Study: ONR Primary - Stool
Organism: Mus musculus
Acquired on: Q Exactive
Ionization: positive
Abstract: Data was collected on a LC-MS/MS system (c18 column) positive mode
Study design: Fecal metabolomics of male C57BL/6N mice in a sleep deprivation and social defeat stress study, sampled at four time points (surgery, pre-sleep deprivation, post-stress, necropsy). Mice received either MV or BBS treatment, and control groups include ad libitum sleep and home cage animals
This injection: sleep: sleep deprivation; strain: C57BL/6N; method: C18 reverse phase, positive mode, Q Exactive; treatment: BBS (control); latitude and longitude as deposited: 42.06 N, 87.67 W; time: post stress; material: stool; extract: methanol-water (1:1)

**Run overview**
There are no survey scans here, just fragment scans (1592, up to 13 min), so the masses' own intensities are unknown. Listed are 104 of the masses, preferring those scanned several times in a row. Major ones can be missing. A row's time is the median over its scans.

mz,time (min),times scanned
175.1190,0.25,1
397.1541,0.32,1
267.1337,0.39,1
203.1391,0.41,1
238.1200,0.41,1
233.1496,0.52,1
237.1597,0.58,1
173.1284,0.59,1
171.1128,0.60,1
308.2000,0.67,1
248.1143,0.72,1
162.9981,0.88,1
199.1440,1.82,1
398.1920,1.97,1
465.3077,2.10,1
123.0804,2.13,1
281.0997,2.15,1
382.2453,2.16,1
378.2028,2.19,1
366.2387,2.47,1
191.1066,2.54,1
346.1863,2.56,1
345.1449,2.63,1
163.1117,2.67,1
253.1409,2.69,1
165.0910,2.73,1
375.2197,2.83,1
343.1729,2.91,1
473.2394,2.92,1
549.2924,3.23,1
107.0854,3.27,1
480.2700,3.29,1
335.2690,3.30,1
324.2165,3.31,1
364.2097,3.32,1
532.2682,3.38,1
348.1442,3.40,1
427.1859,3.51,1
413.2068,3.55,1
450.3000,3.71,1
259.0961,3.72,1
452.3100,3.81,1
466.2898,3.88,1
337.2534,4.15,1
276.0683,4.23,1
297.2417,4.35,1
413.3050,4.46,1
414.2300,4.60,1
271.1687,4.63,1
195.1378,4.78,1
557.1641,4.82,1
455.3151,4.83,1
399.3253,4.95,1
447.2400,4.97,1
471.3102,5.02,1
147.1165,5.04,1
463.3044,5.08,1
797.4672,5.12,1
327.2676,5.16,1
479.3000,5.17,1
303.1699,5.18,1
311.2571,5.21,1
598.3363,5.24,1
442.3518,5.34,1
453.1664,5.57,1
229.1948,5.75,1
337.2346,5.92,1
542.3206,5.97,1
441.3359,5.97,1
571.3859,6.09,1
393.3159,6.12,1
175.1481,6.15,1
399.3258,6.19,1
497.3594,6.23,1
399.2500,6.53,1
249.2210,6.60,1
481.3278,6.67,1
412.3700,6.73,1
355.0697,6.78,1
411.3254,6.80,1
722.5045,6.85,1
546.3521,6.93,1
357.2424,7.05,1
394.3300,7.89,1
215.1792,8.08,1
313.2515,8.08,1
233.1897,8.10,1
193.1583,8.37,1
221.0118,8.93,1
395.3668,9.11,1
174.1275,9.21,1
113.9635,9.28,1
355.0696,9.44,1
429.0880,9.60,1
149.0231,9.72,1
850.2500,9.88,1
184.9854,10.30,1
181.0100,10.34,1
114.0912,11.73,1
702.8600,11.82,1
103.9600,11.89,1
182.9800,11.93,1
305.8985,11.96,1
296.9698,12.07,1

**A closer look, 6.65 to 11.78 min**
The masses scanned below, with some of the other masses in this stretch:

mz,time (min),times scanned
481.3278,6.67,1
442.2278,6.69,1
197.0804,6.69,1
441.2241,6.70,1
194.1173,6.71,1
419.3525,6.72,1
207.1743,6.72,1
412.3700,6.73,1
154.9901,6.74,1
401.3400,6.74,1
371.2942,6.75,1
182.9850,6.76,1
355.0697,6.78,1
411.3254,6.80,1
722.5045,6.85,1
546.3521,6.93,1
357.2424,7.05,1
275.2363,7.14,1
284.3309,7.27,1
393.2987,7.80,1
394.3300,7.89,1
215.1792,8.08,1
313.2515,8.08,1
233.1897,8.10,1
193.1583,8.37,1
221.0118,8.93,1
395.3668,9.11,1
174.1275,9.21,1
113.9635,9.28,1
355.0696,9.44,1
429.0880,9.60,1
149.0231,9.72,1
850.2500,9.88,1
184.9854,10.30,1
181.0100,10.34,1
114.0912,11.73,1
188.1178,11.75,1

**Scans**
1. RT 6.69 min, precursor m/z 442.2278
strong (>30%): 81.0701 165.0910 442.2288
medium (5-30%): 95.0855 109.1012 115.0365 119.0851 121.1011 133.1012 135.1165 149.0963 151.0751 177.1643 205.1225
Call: Tentative formulas, best first: C18H36NO11+, score 0.87. Assuming C18H36NO11+: fragments: 205.1225 C13H17O2+, 177.1643 C13H21+, 165.0910 C10H13O2+, 151.0751 C9H11O2+, 149.0963 C10H13O+, 135.1165 C10H15+, 133.1012 C10H13+, 121.1011 C9H13+, 119.0851 C9H11+, 109.1012 C8H13+, 95.0855 C7H11+, 81.0701 C6H9+.

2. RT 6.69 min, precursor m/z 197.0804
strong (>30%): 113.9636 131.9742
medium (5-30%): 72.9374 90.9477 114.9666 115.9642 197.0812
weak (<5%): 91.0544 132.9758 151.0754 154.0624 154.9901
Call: C10H13O4+; most likely C10H12O4 as [M+H]+. No structure assigned. Much of the strong signal is not assigned to this ion.

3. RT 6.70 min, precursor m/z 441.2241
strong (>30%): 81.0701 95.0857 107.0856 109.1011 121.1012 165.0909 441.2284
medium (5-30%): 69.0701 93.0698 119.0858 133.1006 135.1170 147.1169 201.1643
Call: Tentative composition C24H34NaO6+. Confidence 0.53.
Fragment ions: 69.0701 C5H9+; 81.0701 C6H9+; 93.0698 C7H9+; 95.0857 C7H11+; 107.0856 C8H11+; 109.1011 C8H13+; 119.0858 C9H11+; 121.1012 C9H13+; 133.1006 C10H13+; 135.1170 C10H15+; 147.1169 C11H15+; 165.0909 C10H13O2+; 201.1643 C15H21+; 441.2284 C24H34NaO6+ precursor

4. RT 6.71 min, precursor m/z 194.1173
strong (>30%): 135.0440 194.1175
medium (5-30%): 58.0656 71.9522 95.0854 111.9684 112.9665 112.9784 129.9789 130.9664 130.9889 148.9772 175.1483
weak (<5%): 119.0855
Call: [M]+ of C11H16NO2; best candidate, uncertain: (4-carboxyphenyl)methyl-trimethylazanium, C[N+](C)(C)Cc1ccc(C(=O)O)cc1. Confidence 0.51.
Fragment ions: 58.0656 C3H8N+; 95.0854 C7H11+ (C4H5NO2 lost); 119.0855 C9H11+ (C2H5NO2 lost); 135.0440 C8H7O2+ (C3H9N lost); 194.1175 C11H16NO2+ precursor
Candidates for C11H16NO2 [M]+, with the chance of each: (4-carboxyphenyl)methyl-trimethylazanium, C[N+](C)(C)Cc1ccc(C(=O)O)cc1 (0.51); none of these (0.49)

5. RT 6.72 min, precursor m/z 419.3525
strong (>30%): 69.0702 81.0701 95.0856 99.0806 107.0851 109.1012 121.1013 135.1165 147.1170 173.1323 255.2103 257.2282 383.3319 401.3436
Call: The ion is C27H47O3+. Confidence 1.00.
Fragment ions: 69.0702 C5H9+; 81.0701 C6H9+; 95.0856 C7H11+; 99.0806 C6H11O+; 107.0851 C8H11+; 109.1012 C8H13+; 121.1013 C9H13+; 135.1165 C10H15+; 147.1170 C11H15+; 173.1323 C13H17+; 383.3319 C27H43O+ (2 H2O lost)

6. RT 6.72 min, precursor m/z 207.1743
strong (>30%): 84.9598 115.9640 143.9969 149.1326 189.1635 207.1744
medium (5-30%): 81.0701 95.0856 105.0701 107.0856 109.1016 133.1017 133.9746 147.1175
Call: The ion is C14H23O+. Confidence 0.92.
Fragment ions: 81.0701 C6H9+; 95.0856 C7H11+; 105.0701 C8H9+; 107.0856 C8H11+; 109.1016 C8H13+ (C6H10O lost); 133.1017 C10H13+ (C4H10O lost); 147.1175 C11H15+ (C3H8O lost); 149.1326 C11H17+ (C3H6O lost); 189.1635 C14H21+ (H2O lost); 207.1744 C14H23O+ precursor

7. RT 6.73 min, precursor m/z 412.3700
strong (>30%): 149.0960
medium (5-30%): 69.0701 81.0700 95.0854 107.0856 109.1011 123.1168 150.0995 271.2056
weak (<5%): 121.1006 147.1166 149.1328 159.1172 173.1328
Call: Low-mass fragments fit 149.0960 C10H13O+, 123.1168 C9H15+, 109.1011 C8H13+, 107.0856 C8H11+, 95.0854 C7H11+, 81.0700 C6H9+, 69.0701 C5H9+.

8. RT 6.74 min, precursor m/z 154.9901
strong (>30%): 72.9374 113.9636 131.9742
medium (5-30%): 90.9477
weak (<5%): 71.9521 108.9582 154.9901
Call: Reads as inorganic or metal-containing ion. Confidence 0.80.

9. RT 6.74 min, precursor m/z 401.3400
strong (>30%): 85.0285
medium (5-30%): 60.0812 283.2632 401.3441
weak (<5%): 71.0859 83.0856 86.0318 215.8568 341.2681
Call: Tentative composition C27H45O2+. The call may need more than this one scan. Confidence 0.60.
Fragment ions: 85.0285 C4H5O2+; 283.2632 C18H35O2+; 401.3441 C27H45O2+ precursor
Candidates for C27H44O2 [M+H]+, with the chance of each: 7-Oxocholesterol, CC(C)CCCC(C)C1CCC2C3C(=O)C=C4CC(O)CCC4(C)C3CCC12C (0.28); alfacalcidol, C=C1C(=CC=C2CCCC3(C)C2CCC3C(C)CCCC(C)C)CC(O)CC1O (0.04); CC(C)CCCC(C)C1CCC2C3=C(C(=O)CC21C)C1(C)CC(O)CCC1CC3 (0.03); 7-Dehydrocholesterol 5,6-oxide, CC(C)CCCC(C)C1CCC2C3=CC4OC45CC(O)CCC5(C)C3CCC21C (0.03); none of these (0.62)

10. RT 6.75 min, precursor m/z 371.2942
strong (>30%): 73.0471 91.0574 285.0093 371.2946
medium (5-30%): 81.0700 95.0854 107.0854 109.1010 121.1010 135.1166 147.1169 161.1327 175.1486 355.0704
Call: The ion is C25H39O2+. Confidence 1.00.
Fragment ions: 81.0700 C6H9+; 95.0854 C7H11+; 107.0854 C8H11+; 109.1010 C8H13+; 121.1010 C9H13+; 135.1166 C10H15+; 147.1169 C11H15+; 161.1327 C12H17+; 175.1486 C13H19+; 371.2946 C25H39O2+ precursor

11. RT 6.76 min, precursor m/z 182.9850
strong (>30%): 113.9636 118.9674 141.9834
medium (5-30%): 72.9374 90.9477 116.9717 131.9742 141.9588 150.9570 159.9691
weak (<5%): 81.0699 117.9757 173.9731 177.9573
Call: Reads as inorganic or metal-containing ion. Confidence 0.80.

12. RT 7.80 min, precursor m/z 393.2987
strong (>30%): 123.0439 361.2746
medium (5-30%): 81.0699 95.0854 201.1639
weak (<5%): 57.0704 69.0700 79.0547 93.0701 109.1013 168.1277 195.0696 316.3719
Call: C24H41O4+; most likely C24H40O4 as [M+H]+. No structure assigned. Confidence 0.91.
Fragment ions: 69.0700 C5H9+; 81.0699 C6H9+; 95.0854 C7H11+; 123.0439 C7H7O2+; 201.1639 C15H21+; 361.2746 C23H37O3+ (CH4O lost)
Candidates for C24H40O4 [M+H]+, with the chance of each: COC(=O)CCCCCCCCCCCCCCCCc1cc(O)cc(O)c1 (in silico) (0.13); none of these (0.87)

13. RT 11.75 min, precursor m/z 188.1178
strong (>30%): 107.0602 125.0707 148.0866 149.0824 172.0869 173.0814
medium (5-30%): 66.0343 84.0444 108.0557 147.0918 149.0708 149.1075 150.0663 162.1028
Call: Tentative composition C11H14N3+. A better scan would help confirm this. Confidence 0.79.
Fragment ions: 66.0343 C4H4N+; 107.0602 C6H7N2+ (C5H7N lost); 108.0557 C5H6N3+ (C6H8 lost); 147.0918 C9H11N2+ (C2H3N lost); 148.0866 C8H10N3+ (C3H4 lost); 149.1075 C9H13N2+ (C2HN lost); 162.1028 C9H12N3+ (C2H2 lost); 172.0869 C10H10N3+ (CH4 lost)

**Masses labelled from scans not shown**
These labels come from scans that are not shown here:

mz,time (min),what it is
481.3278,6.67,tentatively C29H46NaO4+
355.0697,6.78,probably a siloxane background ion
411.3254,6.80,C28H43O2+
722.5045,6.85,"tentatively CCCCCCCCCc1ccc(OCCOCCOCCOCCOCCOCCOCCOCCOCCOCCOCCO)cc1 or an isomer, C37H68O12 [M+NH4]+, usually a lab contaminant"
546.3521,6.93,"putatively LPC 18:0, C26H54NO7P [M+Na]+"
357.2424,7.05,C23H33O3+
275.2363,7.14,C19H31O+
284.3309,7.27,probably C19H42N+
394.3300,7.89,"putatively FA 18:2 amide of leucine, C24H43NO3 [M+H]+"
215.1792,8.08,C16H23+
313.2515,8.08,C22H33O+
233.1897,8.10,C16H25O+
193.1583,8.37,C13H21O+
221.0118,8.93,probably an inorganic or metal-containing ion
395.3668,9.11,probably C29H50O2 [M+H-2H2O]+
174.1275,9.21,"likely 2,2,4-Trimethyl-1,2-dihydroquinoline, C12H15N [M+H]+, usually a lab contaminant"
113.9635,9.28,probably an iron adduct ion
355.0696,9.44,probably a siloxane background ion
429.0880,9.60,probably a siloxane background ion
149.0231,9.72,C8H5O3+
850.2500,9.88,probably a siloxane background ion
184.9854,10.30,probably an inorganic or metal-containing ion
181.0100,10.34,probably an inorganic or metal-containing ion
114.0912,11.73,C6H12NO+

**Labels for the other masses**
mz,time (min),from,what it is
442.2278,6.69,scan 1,unlabelled
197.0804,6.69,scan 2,probably C10H12O4 [M+H]+ (the spectrum may be mixed)
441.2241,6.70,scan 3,tentatively C24H34NaO6+
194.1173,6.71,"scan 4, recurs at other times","tentatively (4-carboxyphenyl)methyl-trimethylazanium, C11H16NO2 [M]+, usually a lab contaminant (perhaps background, or a peak's tail)"
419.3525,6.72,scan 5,C27H47O3+
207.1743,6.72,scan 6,C14H23O+
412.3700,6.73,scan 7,unlabelled
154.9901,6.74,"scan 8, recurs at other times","probably an inorganic or metal-containing ion (perhaps background, or a peak's tail)"
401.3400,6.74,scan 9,tentatively C27H45O2+
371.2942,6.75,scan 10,C25H39O2+
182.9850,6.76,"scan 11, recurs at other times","probably an inorganic or metal-containing ion (perhaps background, or a peak's tail)"
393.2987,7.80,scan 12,probably C24H40O4 [M+H]+
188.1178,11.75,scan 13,tentatively C11H14N3+